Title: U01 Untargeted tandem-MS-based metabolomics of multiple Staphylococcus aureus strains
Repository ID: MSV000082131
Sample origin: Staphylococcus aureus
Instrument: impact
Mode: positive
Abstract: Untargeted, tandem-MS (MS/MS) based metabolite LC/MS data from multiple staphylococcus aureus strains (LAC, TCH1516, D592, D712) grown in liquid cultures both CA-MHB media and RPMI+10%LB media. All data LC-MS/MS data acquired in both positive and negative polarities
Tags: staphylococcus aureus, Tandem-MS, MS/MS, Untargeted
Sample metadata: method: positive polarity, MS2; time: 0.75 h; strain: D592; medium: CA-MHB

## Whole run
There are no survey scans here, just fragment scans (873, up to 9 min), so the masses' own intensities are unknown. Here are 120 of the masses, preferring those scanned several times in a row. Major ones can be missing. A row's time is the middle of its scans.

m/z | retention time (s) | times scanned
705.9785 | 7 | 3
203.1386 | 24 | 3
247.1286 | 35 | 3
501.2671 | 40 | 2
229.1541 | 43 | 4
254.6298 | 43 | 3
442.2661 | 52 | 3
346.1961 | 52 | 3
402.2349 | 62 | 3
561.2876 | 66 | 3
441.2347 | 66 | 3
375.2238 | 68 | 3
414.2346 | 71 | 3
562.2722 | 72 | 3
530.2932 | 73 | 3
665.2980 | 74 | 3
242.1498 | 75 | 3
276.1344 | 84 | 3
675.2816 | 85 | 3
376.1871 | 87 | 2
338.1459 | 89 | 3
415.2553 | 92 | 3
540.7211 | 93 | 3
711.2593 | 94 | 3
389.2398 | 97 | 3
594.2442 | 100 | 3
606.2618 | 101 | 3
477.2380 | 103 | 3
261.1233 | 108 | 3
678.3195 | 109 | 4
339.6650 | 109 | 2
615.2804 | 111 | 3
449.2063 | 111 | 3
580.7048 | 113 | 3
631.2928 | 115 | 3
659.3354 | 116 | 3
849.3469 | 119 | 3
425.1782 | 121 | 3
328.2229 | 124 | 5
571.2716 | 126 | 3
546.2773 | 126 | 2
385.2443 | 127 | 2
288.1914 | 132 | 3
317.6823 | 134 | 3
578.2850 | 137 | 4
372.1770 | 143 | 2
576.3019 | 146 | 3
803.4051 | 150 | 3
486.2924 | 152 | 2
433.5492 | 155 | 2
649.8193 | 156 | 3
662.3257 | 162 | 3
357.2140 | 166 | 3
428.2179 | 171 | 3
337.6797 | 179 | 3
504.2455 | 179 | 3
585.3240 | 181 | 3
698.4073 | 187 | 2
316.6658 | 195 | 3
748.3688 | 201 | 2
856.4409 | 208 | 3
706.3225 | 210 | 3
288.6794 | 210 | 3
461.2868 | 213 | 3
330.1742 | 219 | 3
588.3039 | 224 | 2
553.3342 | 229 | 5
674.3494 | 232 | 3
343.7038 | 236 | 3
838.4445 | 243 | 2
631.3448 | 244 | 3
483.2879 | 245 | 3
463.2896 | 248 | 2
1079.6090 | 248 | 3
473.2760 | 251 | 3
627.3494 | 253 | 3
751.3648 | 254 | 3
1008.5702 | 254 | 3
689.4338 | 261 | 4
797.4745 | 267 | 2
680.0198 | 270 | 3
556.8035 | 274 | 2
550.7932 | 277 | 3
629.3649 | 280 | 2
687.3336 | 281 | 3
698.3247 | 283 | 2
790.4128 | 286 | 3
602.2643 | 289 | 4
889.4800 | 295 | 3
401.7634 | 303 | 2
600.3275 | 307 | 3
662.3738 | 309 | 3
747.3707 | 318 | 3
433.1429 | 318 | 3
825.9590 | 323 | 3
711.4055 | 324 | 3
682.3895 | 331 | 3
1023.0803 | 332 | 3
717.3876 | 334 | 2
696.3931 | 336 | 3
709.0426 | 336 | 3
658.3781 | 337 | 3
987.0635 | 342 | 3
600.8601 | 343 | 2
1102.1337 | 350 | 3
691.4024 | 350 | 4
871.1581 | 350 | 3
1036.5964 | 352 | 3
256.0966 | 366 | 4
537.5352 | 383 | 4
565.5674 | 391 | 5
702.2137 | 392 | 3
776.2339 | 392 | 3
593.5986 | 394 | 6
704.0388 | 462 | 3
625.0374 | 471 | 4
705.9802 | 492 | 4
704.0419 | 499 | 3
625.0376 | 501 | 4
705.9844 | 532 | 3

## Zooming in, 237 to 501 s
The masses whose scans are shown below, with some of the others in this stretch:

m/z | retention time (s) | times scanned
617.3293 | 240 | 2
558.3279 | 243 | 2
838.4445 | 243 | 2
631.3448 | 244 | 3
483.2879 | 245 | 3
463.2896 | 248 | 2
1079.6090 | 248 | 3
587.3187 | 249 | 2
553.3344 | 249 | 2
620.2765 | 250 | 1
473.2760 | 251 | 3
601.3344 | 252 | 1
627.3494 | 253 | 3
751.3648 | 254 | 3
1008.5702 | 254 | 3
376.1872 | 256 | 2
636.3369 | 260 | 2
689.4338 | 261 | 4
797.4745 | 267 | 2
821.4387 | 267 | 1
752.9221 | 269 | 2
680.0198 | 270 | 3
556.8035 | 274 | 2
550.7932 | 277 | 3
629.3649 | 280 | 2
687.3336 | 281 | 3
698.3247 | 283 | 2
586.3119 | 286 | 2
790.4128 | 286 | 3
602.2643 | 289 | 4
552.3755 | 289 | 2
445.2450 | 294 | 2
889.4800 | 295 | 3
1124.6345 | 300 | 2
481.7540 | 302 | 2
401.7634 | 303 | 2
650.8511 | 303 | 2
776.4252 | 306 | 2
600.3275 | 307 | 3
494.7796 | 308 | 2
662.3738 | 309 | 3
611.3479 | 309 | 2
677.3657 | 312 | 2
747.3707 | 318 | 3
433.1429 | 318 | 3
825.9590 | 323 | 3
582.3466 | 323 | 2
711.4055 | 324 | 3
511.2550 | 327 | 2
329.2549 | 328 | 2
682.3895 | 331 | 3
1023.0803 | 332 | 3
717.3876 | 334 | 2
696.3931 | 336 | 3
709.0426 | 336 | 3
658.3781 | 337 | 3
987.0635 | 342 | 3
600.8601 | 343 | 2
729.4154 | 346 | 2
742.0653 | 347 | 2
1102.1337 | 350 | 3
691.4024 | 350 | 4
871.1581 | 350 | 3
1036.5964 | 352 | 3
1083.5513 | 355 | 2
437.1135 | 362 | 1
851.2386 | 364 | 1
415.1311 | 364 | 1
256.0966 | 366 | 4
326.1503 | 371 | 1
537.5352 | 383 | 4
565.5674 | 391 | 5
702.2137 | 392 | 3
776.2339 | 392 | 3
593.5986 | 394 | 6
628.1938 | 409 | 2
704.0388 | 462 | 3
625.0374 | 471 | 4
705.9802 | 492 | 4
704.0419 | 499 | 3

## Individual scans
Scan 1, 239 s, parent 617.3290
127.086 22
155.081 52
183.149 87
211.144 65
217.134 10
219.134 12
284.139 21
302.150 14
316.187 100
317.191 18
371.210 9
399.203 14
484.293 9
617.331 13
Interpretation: Ion C30H45N6O8+, likely [M+H]+ of C30H44N6O8; structure open. Class: Polypeptides.
Peak formulas, by exact mass:
- 127.086 C6H11N2O+
- 155.081 C7H11N2O2+
- 183.149 C10H19N2O+
- 211.144 C11H19N2O2+
- 217.134 C13H17N2O+
- 371.210 C13H31N4O8+
- 399.203 C21H27N4O4+
- 617.331 precursor
Candidates for C30H44N6O8 [M+H]+, with the chance of each:
- 8% CC(C)CC(NC(=O)C1CCCN1C(=O)C(Cc1ccccc1)NC(=O)C1CCCN1C(=O)CN)C(=O)NC(CO)C(=O)O (in silico)
- 8% CCC(C)C(NC(=O)C1CCCN1C(=O)C(Cc1ccccc1)NC(=O)C1CCCN1C(=O)CN)C(=O)NC(CO)C(=O)O (in silico)
- 84% none of these

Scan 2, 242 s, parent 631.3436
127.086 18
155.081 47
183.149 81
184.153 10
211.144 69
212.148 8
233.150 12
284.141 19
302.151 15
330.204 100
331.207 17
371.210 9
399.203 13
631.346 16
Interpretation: Ion C31H47N6O8+, likely [M+H]+ of C31H46N6O8; structure open. Class: Polypeptides.
Peak formulas, by exact mass:
- 127.086 C6H11N2O+
- 155.081 C7H11N2O2+
- 183.149 C10H19N2O+
- 211.144 C11H19N2O2+
- 284.141 C21H18N+
- 302.151 C21H20NO+
- 371.210 C13H31N4O8+
- 399.203 C21H27N4O4+
- 631.346 precursor

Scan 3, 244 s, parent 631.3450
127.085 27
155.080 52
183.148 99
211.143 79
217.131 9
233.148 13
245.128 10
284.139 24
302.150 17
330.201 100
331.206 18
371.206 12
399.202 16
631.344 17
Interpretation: Ion C31H47N6O8+, likely [M+H]+ of C31H46N6O8; structure open. Class: Polypeptides.
Peak formulas, by exact mass:
- 155.080 C7H11N2O2+
- 183.148 C10H19N2O+
- 211.143 C11H19N2O2+
- 217.131 C13H17N2O+
- 245.128 C14H17N2O2+
- 284.139 C16H18N3O2+
- 302.150 C16H20N3O3+
- 330.201 C15H28N3O5+
- 631.344 precursor

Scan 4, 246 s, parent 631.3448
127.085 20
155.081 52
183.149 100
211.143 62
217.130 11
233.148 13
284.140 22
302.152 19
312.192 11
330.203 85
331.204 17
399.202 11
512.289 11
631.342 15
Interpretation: Ion C31H47N6O8+, likely [M+H]+ of C31H46N6O8; structure open. Class: Polypeptides.
Peak formulas, by exact mass:
- 155.081 C7H11N2O2+
- 183.149 C10H19N2O+
- 211.143 C11H19N2O2+
- 631.342 precursor

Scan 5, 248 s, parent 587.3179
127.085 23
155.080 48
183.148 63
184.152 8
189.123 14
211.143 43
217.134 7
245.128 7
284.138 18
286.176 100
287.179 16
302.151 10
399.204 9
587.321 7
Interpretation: Ion C29H43N6O7+, likely [M+H]+ of C29H42N6O7; structure open. Class: Polypeptides.
Peak formulas, by exact mass:
- 127.085 C6H11N2O+
- 155.080 C7H11N2O2+
- 183.148 C10H19N2O+
- 189.123 C8H17N2O3+
- 211.143 C11H19N2O2+
- 217.134 C13H17N2O+
- 245.128 C14H17N2O2+
- 284.138 C16H18N3O2+
- 587.321 precursor
Candidates for C29H42N6O7 [M+H]+, with the chance of each:
- 13% CC(C)CC(NC(=O)C1CCCN1C(=O)C(Cc1ccccc1)NC(=O)C1CCCN1C(=O)CN)C(=O)NCC(=O)O (in silico)
- 6% CCC(C)C(NC(=O)C1CCCN1C(=O)C(Cc1ccccc1)NC(=O)C1CCCN1C(=O)CN)C(=O)NCC(=O)O (in silico)
- 81% none of these

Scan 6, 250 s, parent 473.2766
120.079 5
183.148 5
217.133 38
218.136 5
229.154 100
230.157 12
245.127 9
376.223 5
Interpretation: Ion C25H37N4O5+, likely [M+H]+ of C25H36N4O5; structure open. Class: Polypeptides.
Peak formulas, by exact mass:
- 120.079 C8H10N+
- 183.148 C10H19N2O+
- 217.133 C13H17N2O+
- 229.154 C11H21N2O3+
- 245.127 C14H17N2O2+
- 376.223 C20H30N3O4+ loss of C5H7NO
Candidates for C25H36N4O5 [M+H]+, with the chance of each:
- 19% CCC(C)C(NC(=O)C1CCCN1C(=O)C(Cc1ccccc1)NC(=O)C1CCCN1)C(=O)O (in silico)
- 3% CC(C)CC(NC(=O)C1CCCN1C(=O)C(Cc1ccccc1)NC(=O)C1CCCN1)C(=O)O (in silico)
- 78% none of these

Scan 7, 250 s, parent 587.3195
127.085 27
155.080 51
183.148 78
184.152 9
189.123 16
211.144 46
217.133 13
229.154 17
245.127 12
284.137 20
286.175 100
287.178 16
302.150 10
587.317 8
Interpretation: Ion C29H43N6O7+, likely [M+H]+ of C29H42N6O7; structure open. Class: Polypeptides.
Peak formulas, by exact mass:
- 155.080 C7H11N2O2+
- 183.148 C10H19N2O+
- 189.123 C8H17N2O3+
- 211.144 C11H19N2O2+
- 217.133 C13H17N2O+
- 229.154 C11H21N2O3+
- 245.127 C14H17N2O2+
- 284.137 C16H18N3O2+
- 286.175 C13H24N3O4+
- 302.150 C16H20N3O3+
- 587.317 precursor
Candidates for C29H42N6O7 [M+H]+, with the chance of each:
- 13% CC(C)CC(NC(=O)C1CCCN1C(=O)C(Cc1ccccc1)NC(=O)C1CCCN1C(=O)CN)C(=O)NCC(=O)O (in silico)
- 6% CCC(C)C(NC(=O)C1CCCN1C(=O)C(Cc1ccccc1)NC(=O)C1CCCN1C(=O)CN)C(=O)NCC(=O)O (in silico)
- 81% none of these

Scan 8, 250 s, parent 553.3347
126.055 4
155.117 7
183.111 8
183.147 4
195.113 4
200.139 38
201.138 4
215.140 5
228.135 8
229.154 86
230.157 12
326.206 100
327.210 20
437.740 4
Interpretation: Ion C26H45N6O7+, likely [M+H]+ of C26H44N6O7; structure open. Class: Polypeptides.
Peak formulas, by exact mass:
- 155.117 C8H15N2O+
- 183.111 C9H15N2O2+
- 195.113 C10H15N2O2+
- 200.139 C9H18N3O2+
- 201.138 C13H17N2+
- 229.154 C11H21N2O3+
- 326.206 C16H28N3O4+

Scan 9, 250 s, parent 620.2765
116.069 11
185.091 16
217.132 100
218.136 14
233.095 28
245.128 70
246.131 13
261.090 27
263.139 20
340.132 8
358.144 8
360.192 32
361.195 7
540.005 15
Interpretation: Ion C29H42N5O8S+, likely [M+H]+ of C29H41N5O8S; structure open. Class: Polypeptides.
Peak formulas, by exact mass:
- 185.091 C8H13N2O3+
- 217.132 C13H17N2O+
- 245.128 C14H17N2O2+
- 263.139 C14H19N2O3+
Candidates for C29H41N5O8S [M+H]+, with the chance of each:
- 23% CSCCC(NC(=O)C(N)CCC(=O)O)C(=O)N1CCCC1C(=O)NC(Cc1ccccc1)C(=O)N1CCCC1C(=O)O (in silico)
- 77% none of these

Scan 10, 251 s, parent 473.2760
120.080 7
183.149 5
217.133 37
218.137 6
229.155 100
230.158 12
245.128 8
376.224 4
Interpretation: Ion C25H37N4O5+, likely [M+H]+ of C25H36N4O5; structure open. Class: Polypeptides.
Peak formulas, by exact mass:
- 120.080 C8H10N+
- 183.149 C10H19N2O+
- 217.133 C13H17N2O+
- 229.155 C11H21N2O3+
- 245.128 C14H17N2O2+
Candidates for C25H36N4O5 [M+H]+, with the chance of each:
- 19% CCC(C)C(NC(=O)C1CCCN1C(=O)C(Cc1ccccc1)NC(=O)C1CCCN1)C(=O)O (in silico)
- 3% CC(C)CC(NC(=O)C1CCCN1C(=O)C(Cc1ccccc1)NC(=O)C1CCCN1)C(=O)O (in silico)
- 78% none of these

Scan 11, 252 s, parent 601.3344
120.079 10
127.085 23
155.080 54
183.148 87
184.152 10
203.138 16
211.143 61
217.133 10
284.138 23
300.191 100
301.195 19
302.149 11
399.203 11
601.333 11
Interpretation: Ion C30H45N6O7+, likely [M+H]+ of C30H44N6O7; structure open. Class: Polypeptides.
Peak formulas, by exact mass:
- 120.079 C8H10N+
- 127.085 C6H11N2O+
- 155.080 C7H11N2O2+
- 183.148 C10H19N2O+
- 203.138 C9H19N2O3+
- 211.143 C11H19N2O2+
- 217.133 C13H17N2O+
- 284.138 C16H18N3O2+
- 300.191 C14H26N3O4+
- 302.149 C16H20N3O3+
- 399.203 C21H27N4O4+
- 601.333 precursor
Candidates for C30H44N6O7 [M+H]+, with the chance of each:
- 8% CC(C)CC(NC(=O)C1CCCN1C(=O)C(Cc1ccccc1)NC(=O)C1CCCN1C(=O)CN)C(=O)NC(C)C(=O)O (in silico)
- 4% CCC(C)C(NC(=O)C1CCCN1C(=O)C(Cc1ccccc1)NC(=O)C1CCCN1C(=O)CN)C(=O)NC(C)C(=O)O (in silico)
- 88% none of these

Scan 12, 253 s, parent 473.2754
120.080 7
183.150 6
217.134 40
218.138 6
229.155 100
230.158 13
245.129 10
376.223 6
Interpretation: Ion C25H37N4O5+, likely [M+H]+ of C25H36N4O5; structure open. Class: Polypeptides.
Peak formulas, by exact mass:
- 120.080 C8H10N+
- 183.150 C10H19N2O+
- 217.134 C13H17N2O+
- 229.155 C11H21N2O3+
- 245.129 C19H17+
- 376.223 C20H30N3O4+ loss of C5H7NO
Candidates for C25H36N4O5 [M+H]+, with the chance of each:
- 19% CCC(C)C(NC(=O)C1CCCN1C(=O)C(Cc1ccccc1)NC(=O)C1CCCN1)C(=O)O (in silico)
- 3% CC(C)CC(NC(=O)C1CCCN1C(=O)C(Cc1ccccc1)NC(=O)C1CCCN1)C(=O)O (in silico)
- 78% none of these

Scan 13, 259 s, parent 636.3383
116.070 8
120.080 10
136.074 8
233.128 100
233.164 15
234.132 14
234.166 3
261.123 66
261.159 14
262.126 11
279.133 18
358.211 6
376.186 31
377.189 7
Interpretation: Ion C34H46N5O7+, likely [M+H]+ of C34H45N5O7; structure open.
Peak formulas, by exact mass:
- 116.070 C5H10NO2+
- 120.080 C8H10N+
- 136.074 C8H10NO+
- 233.128 C13H17N2O2+
- 233.164 C14H21N2O+
- 261.123 C14H17N2O3+
- 261.159 C15H21N2O2+
- 279.133 C14H19N2O4+
- 358.211 C20H28N3O3+
Candidates for C34H45N5O7 [M+H]+, with the chance of each:
- 7% CCC(C)C(NC(=O)C(N)Cc1ccccc1)C(=O)N1CCCC1C(=O)NC(Cc1ccc(O)cc1)C(=O)N1CCCC1C(=O)O (in silico)
- 5% CC(C)CC(NC(=O)C(N)Cc1ccccc1)C(=O)N1CCCC1C(=O)NC(Cc1ccc(O)cc1)C(=O)N1CCCC1C(=O)O (in silico)
- 88% none of these

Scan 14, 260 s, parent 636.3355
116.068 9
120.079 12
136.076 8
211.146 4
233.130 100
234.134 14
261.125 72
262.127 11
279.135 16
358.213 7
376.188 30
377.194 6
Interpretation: Ion C34H46N5O7+, likely [M+H]+ of C34H45N5O7; structure open.
Peak formulas, by exact mass:
- 120.079 C8H10N+
- 136.076 C8H10NO+
- 233.130 C18H17+
- 261.125 C19H17O+
Candidates for C34H45N5O7 [M+H]+, with the chance of each:
- 7% CCC(C)C(NC(=O)C(N)Cc1ccccc1)C(=O)N1CCCC1C(=O)NC(Cc1ccc(O)cc1)C(=O)N1CCCC1C(=O)O (in silico)
- 5% CC(C)CC(NC(=O)C(N)Cc1ccccc1)C(=O)N1CCCC1C(=O)NC(Cc1ccc(O)cc1)C(=O)N1CCCC1C(=O)O (in silico)
- 88% none of these

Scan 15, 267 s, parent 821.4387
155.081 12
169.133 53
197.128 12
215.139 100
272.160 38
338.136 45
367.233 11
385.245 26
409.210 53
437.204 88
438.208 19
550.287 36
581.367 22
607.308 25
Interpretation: Ion C38H61N8O12+, likely [M+H]+ of C38H60N8O12; structure open. Class: Polypeptides.
Peak formulas, by exact mass:
- 155.081 C7H11N2O2+
- 169.133 C9H17N2O+
- 197.128 C10H17N2O2+
- 215.139 C10H19N2O3+
Candidates for C38H60N8O12 [M+H]+, with the chance of each:
- 20% CC(C)CC(NC(=O)C(NC(=O)C1CCCN1C(=O)C(CCC(=O)O)NC(=O)C1CCC(=O)N1)C(C)C)C(=O)NCC(=O)N1CCCC1C(=O)NC(C(=O)O)C(C)C (in silico)
- 80% none of these

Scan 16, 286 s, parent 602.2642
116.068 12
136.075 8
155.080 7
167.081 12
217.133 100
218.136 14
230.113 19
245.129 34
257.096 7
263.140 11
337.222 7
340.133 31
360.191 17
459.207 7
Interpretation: Ion C29H40N5O7S+, likely [M+H]+ of C29H39N5O7S; structure open.
Peak formulas, by exact mass:
- 136.075 C8H10NO+
- 167.081 C8H11N2O2+
- 217.133 C13H17N2O+
- 230.113 C9H16N3O4+
Candidates for C29H39N5O7S [M+H]+, with the chance of each:
- 22% CSCCC(NC(=O)C1CCC(=O)N1)C(=O)N1CCCC1C(=O)NC(Cc1ccccc1)C(=O)N1CCCC1C(=O)O (in silico)
- 78% none of these

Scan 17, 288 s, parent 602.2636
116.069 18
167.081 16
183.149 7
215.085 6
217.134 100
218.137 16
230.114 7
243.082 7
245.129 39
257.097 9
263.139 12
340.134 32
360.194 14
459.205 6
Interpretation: Ion C29H40N5O7S+, likely [M+H]+ of C29H39N5O7S; structure open.
Peak formulas, by exact mass:
- 116.069 C5H10NO2+
- 167.081 C8H11N2O2+
- 183.149 C10H19N2O+
- 243.082 C15H15OS+
Candidates for C29H39N5O7S [M+H]+, with the chance of each:
- 22% CSCCC(NC(=O)C1CCC(=O)N1)C(=O)N1CCCC1C(=O)NC(Cc1ccccc1)C(=O)N1CCCC1C(=O)O (in silico)
- 78% none of these

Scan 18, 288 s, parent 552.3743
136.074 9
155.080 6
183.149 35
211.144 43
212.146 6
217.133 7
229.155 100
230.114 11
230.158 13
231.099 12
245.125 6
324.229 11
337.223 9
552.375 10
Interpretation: Ion C28H50N5O6+, likely [M+H]+ of C28H49N5O6; structure open.
Peak formulas, by exact mass:
- 155.080 C7H11N2O2+
- 183.149 C10H19N2O+
- 211.144 C11H19N2O2+
- 217.133 C13H17N2O+
- 229.155 C11H21N2O3+
- 324.229 C17H30N3O3+
- 337.223 C17H29N4O3+
- 552.375 precursor
Candidates for C28H49N5O6 [M+H]+, with the chance of each:
- 11% CC(C)CC(N)C(=O)N1CCCC1C(=O)NC(CC(C)C)C(=O)N1CCCC1C(=O)NC(CC(C)C)C(=O)O
- 4% CCC(C)C(N)C(=O)N1CCCC1C(=O)NC(C(=O)N1CCCC1C(=O)NC(C(=O)O)C(C)CC)C(C)CC (in silico)
- 85% none of these

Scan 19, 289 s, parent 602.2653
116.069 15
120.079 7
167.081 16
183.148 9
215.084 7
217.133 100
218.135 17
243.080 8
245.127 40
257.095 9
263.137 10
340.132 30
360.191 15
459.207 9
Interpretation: Ion C29H40N5O7S+, likely [M+H]+ of C29H39N5O7S; structure open.
Peak formulas, by exact mass:
- 120.079 C8H10N+
- 167.081 C8H11N2O2+
- 183.148 C10H19N2O+
- 217.133 C13H17N2O+
- 245.127 C14H17N2O2+
- 263.137 C14H19N2O3+
Candidates for C29H39N5O7S [M+H]+, with the chance of each:
- 22% CSCCC(NC(=O)C1CCC(=O)N1)C(=O)N1CCCC1C(=O)NC(Cc1ccccc1)C(=O)N1CCCC1C(=O)O (in silico)
- 78% none of these

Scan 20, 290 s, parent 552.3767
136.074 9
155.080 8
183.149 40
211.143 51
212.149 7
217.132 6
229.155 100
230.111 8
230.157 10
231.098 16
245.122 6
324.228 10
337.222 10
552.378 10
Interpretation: Ion C28H50N5O6+, likely [M+H]+ of C28H49N5O6; structure open.
Peak formulas, by exact mass:
- 136.074 C8H10NO+
- 183.149 C10H19N2O+
- 211.143 C11H19N2O2+
- 217.132 C13H17N2O+
- 229.155 C11H21N2O3+
- 230.111 C9H16N3O4+
- 245.122 C9H17N4O4+
- 324.228 C17H30N3O3+
- 337.222 C17H29N4O3+
- 552.378 precursor
Candidates for C28H49N5O6 [M+H]+, with the chance of each:
- 11% CC(C)CC(N)C(=O)N1CCCC1C(=O)NC(CC(C)C)C(=O)N1CCCC1C(=O)NC(CC(C)C)C(=O)O
- 4% CCC(C)C(N)C(=O)N1CCCC1C(=O)NC(C(=O)N1CCCC1C(=O)NC(C(=O)O)C(C)CC)C(C)CC (in silico)
- 85% none of these

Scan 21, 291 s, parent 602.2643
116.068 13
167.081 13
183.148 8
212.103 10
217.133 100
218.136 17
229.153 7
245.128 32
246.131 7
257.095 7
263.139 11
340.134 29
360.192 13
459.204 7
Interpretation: Ion C29H40N5O7S+, likely [M+H]+ of C29H39N5O7S; structure open.
Peak formulas, by exact mass:
- 167.081 C8H11N2O2+
- 183.148 C10H19N2O+
- 217.133 C13H17N2O+
- 229.153 C11H21N2O3+
- 245.128 C14H17N2O2+
- 263.139 C14H19N2O3+
- 340.134 C20H22NO2S+
Candidates for C29H39N5O7S [M+H]+, with the chance of each:
- 22% CSCCC(NC(=O)C1CCC(=O)N1)C(=O)N1CCCC1C(=O)NC(Cc1ccccc1)C(=O)N1CCCC1C(=O)O (in silico)
- 78% none of these

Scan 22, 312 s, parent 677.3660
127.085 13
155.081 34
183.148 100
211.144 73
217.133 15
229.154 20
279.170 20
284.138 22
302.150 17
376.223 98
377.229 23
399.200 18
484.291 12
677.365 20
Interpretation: Ion C36H49N6O7+, likely [M+H]+ of C36H48N6O7; structure open. Class: Polypeptides.
Peak formulas, by exact mass:
- 155.081 C7H11N2O2+
- 183.148 C10H19N2O+
- 211.144 C11H19N2O2+
- 217.133 C13H17N2O+
- 229.154 C11H21N2O3+
- 279.170 C15H23N2O3+
- 284.138 C16H18N3O2+
- 399.200 C21H27N4O4+
- 677.365 precursor

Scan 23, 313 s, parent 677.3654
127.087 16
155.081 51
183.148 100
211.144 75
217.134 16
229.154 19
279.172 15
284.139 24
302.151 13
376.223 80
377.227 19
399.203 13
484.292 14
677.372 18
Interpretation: Ion C36H49N6O7+, likely [M+H]+ of C36H48N6O7; structure open. Class: Polypeptides.
Peak formulas, by exact mass:
- 127.087 C6H11N2O+
- 155.081 C7H11N2O2+
- 183.148 C10H19N2O+
- 211.144 C11H19N2O2+
- 217.134 C13H17N2O+
- 229.154 C11H21N2O3+
- 279.172 C20H23O+

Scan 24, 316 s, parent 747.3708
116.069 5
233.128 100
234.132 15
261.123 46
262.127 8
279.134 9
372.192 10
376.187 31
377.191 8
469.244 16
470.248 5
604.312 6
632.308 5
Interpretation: Ion C39H51N6O9+, likely [M+H]+ of C39H50N6O9; structure open.
Peak formulas, by exact mass:
- 116.069 C5H10NO2+
- 233.128 C13H17N2O2+
- 261.123 C14H17N2O3+
- 632.308 C34H42N5O7+ loss of C5H9NO2

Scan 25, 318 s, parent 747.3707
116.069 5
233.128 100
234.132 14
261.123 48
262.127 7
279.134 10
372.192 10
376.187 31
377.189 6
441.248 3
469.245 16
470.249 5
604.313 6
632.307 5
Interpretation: Ion C39H51N6O9+, likely [M+H]+ of C39H50N6O9; structure open. Class: Polypeptides.
Peak formulas, by exact mass:
- 116.069 C5H10NO2+
- 233.128 C13H17N2O2+
- 261.123 C14H17N2O3+
- 632.307 C34H42N5O7+ loss of C5H9NO2

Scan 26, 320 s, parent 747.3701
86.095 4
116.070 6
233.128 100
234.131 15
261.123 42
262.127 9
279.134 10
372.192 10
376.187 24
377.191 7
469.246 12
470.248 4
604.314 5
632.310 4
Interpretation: Ion C39H51N6O9+, likely [M+H]+ of C39H50N6O9; structure open. Class: Polypeptides.
Peak formulas, by exact mass:
- 86.095 C5H12N+
- 116.070 C5H10NO2+
- 233.128 C13H17N2O2+
- 261.123 C14H17N2O3+

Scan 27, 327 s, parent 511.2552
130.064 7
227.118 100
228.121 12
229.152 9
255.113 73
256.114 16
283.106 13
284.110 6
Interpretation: Ion C27H35N4O6+, likely [M+H]+ of C27H34N4O6; structure open.
Peak formulas, by exact mass:
- 130.064 C9H8N+
- 227.118 C14H15N2O+
- 229.152 C11H21N2O3+
- 255.113 C15H15N2O2+
- 283.106 C16H15N2O3+

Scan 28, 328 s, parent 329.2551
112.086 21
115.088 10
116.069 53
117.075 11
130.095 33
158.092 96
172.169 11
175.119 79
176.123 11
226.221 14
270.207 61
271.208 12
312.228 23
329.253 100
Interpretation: Putatively C10:0 N-Acyl Arginine (C16H32N4O3, [M+H]+): CCCCCCCCCC(=O)NC(CCCN=C(N)N)C(=O)O.
Peak formulas, by exact mass:
- 112.086 C5H10N3+
- 158.092 C6H12N3O2+ loss of C10H21NO
- 172.169 C10H22NO+ loss of C6H11N3O2
- 270.207 C15H28NO3+ loss of CH5N3
- 312.228 C16H30N3O3+ loss of NH3
- 329.253 precursor

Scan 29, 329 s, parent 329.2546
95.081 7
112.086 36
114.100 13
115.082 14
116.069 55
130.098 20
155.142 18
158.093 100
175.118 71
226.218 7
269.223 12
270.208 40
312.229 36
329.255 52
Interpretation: Putatively C10:0 N-Acyl Arginine (C16H32N4O3, [M+H]+): CCCCCCCCCC(=O)NC(CCCN=C(N)N)C(=O)O.
Peak formulas, by exact mass:
- 112.086 C5H10N3+
- 116.069 C5H10NO2+
- 155.142 C10H19O+ loss of C6H14N4O2
- 175.118 C6H15N4O2+ loss of C10H18O
- 269.223 C15H29N2O2+ loss of CH4N2O
- 312.229 C16H30N3O3+ loss of NH3
- 329.255 precursor

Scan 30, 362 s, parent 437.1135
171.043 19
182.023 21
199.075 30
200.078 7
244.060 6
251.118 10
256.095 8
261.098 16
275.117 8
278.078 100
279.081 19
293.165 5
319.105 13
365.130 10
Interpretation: The ion is C21H22N2NaO5S+.
Peak formulas, by exact mass:
- 261.098 C15H14N2NaO+ loss of C6H8O4S
- 293.165 C19H21N2O+ loss of C2HNaO4S

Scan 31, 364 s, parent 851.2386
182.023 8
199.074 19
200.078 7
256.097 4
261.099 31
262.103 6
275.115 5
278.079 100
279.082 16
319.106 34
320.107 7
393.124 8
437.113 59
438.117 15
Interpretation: The ion is C42H44N4NaO10S2+.

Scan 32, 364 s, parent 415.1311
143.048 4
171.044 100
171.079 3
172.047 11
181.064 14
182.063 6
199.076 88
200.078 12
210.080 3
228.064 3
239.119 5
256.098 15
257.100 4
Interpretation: C21H22N2O5S, seen as [M+H]+. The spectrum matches nafcillin, CCOc1ccc2ccccc2c1C(=O)NC1C(=O)N2C1SC(C)(C)C2C(=O)O (MSI level 2). (Carboxylic acids and derivatives).
Peak formulas, by exact mass:
- 143.048 C10H7O+
- 182.063 C9H12NOS+
- 199.076 C13H11O2+
- 210.080 C7H16NO4S+
- 256.098 C12H18NO3S+ loss of C9H5NO2

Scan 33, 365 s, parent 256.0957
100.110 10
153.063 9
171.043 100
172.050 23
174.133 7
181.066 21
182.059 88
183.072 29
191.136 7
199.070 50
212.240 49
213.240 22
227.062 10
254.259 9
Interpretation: The ion is C15H14NO3+. Class: Carboxylic acids and derivatives.
Peak formulas, by exact mass:
- 171.043 C11H7O2+ loss of C4H7NO
- 182.059 C12H8NO+ loss of C3H6O2

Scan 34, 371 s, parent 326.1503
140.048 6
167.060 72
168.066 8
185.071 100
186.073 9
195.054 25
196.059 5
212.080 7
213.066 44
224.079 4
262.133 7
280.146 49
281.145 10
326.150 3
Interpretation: Ion C18H20N3O3+, likely [M+H]+ of C18H19N3O3; structure open.
Peak formulas, by exact mass:
- 140.048 C10H6N+ loss of C8H14N2O3
- 167.060 C11H7N2+ loss of C7H13NO3
- 185.071 C11H9N2O+ loss of C7H11NO2
- 195.054 C12H7N2O+ loss of C6H13NO2
- 212.080 C12H10N3O+ loss of C6H10O2
- 213.066 C12H9N2O2+ loss of C6H11NO
- 262.133 C17H16N3+ loss of CH2O2 + H2O
- 326.150 precursor
Candidates for C18H19N3O3 [M+H]+, with the chance of each:
- 12% CCC(C)C(NC(=O)c1cc2c(cn1)[nH]c1ccccc12)C(=O)O
- 9% CCC(C)C(NC(=O)c1nccc2c1[nH]c1ccccc12)C(=O)O (in silico)
- 5% CC(C)CC(NC(=O)c1cc2c(cn1)[nH]c1ccccc12)C(=O)O
- 74% none of these

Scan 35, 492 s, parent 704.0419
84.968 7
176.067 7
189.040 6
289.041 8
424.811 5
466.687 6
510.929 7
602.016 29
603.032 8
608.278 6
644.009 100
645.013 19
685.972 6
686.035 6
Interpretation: Level 4: C19H21ClF3N3O20 | [M+H]+.
Peak formulas, by exact mass:
- 84.968 H2ClO3+
- 644.009 C18H18ClF3NO19+ loss of CH4N2O
- 686.035 C19H20ClF3N3O19+ loss of H2O

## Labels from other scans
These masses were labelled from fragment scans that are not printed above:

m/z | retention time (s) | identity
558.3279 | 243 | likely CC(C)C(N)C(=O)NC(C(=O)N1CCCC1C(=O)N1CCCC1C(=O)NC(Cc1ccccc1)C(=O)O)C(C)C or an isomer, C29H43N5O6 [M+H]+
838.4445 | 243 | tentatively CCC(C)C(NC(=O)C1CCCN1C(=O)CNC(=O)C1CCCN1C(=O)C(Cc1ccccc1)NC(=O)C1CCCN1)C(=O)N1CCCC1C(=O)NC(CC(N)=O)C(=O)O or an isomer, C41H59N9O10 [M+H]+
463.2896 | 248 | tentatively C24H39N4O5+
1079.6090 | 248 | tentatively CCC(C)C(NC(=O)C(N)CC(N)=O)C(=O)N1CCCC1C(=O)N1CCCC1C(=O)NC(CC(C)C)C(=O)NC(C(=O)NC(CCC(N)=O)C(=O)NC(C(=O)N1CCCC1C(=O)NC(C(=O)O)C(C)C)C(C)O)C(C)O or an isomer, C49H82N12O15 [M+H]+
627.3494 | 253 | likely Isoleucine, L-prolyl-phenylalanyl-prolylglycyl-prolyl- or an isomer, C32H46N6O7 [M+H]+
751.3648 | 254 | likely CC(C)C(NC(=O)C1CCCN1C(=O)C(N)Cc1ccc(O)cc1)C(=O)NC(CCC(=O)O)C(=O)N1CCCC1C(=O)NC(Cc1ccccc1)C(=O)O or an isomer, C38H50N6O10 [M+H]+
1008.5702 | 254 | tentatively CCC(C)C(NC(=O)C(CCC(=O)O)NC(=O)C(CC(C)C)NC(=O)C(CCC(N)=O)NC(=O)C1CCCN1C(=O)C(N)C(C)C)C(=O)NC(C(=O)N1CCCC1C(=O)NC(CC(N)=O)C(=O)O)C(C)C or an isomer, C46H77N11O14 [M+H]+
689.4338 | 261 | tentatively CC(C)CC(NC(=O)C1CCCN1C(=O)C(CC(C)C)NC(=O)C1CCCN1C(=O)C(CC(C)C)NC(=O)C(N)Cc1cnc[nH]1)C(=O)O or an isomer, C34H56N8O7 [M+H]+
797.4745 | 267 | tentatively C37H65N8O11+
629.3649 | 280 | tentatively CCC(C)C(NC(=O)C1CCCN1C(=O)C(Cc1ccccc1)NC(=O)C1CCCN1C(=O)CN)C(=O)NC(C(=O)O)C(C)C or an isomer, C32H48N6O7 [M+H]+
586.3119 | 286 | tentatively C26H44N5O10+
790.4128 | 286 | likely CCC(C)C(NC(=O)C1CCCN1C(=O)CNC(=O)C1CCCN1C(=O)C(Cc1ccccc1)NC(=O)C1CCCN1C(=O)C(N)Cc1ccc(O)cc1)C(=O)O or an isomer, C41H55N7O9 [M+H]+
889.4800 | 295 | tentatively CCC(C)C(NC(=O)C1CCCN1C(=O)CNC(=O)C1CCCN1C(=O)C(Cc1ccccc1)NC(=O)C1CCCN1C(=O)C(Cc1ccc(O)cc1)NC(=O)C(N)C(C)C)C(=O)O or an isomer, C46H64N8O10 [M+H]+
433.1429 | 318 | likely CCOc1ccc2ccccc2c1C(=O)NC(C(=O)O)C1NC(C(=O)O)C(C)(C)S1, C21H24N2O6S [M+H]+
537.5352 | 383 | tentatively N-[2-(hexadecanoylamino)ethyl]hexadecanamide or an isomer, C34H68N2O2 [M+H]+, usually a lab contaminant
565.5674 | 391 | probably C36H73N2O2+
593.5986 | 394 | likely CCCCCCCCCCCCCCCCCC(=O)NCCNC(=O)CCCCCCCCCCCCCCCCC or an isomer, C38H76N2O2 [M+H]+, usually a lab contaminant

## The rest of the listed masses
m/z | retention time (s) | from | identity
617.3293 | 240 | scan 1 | probably C30H44N6O8 [M+H]+
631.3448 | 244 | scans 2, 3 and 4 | probably C31H46N6O8 [M+H]+
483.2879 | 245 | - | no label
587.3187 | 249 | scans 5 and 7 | probably C29H42N6O7 [M+H]+
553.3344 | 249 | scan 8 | probably C26H44N6O7 [M+H]+
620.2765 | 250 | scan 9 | probably C29H41N5O8S [M+H]+
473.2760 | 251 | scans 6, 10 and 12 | probably C25H36N4O5 [M+H]+
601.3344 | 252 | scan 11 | probably C30H44N6O7 [M+H]+
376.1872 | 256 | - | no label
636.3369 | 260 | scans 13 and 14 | probably C34H45N5O7 [M+H]+
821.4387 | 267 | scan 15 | probably C38H60N8O12 [M+H]+
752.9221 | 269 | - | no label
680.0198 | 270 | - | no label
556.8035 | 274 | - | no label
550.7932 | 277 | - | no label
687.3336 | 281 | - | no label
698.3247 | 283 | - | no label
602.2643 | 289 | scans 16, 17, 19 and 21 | probably C29H39N5O7S [M+H]+
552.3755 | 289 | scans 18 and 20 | probably C28H49N5O6 [M+H]+
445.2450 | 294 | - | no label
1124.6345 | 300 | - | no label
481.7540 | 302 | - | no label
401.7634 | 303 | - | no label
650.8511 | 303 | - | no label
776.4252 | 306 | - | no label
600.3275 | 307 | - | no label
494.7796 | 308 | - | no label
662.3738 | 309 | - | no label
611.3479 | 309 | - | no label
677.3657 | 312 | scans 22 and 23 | probably C36H48N6O7 [M+H]+
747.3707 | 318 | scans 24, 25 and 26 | probably C39H50N6O9 [M+H]+
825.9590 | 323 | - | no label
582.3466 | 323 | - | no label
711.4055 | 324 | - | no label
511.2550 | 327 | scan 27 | probably C27H34N4O6 [M+H]+
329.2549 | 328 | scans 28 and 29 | putatively C10:0 N-Acyl Arginine, C16H32N4O3 [M+H]+
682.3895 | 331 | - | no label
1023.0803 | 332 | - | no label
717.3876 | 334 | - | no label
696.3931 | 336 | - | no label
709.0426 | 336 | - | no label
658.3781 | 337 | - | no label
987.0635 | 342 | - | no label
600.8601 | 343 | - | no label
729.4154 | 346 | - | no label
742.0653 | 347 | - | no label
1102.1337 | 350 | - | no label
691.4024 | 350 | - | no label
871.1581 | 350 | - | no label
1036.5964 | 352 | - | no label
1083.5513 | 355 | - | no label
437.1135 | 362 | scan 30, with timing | probably [M+Na]+ of the molecule that gives 415.1311 (putatively nafcillin)
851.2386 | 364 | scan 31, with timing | probably [2M+Na]+ of the molecule that gives 415.1311 (putatively nafcillin)
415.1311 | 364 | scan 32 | putatively nafcillin, C21H22N2O5S [M+H]+
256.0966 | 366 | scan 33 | C15H14NO3+
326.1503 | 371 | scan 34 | probably C18H19N3O3 [M+H]+
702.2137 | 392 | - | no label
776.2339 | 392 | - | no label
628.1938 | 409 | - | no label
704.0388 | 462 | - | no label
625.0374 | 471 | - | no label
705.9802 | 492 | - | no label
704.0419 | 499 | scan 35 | probably C19H21ClF3N3O20 [M+H]+

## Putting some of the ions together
- At 364 s, 3 masses probably come from one molecule, putatively nafcillin (C21H22N2O5S): 415.1311 [M+H]+, 437.1135 [M+Na]+ and 851.2386 [2M+Na]+.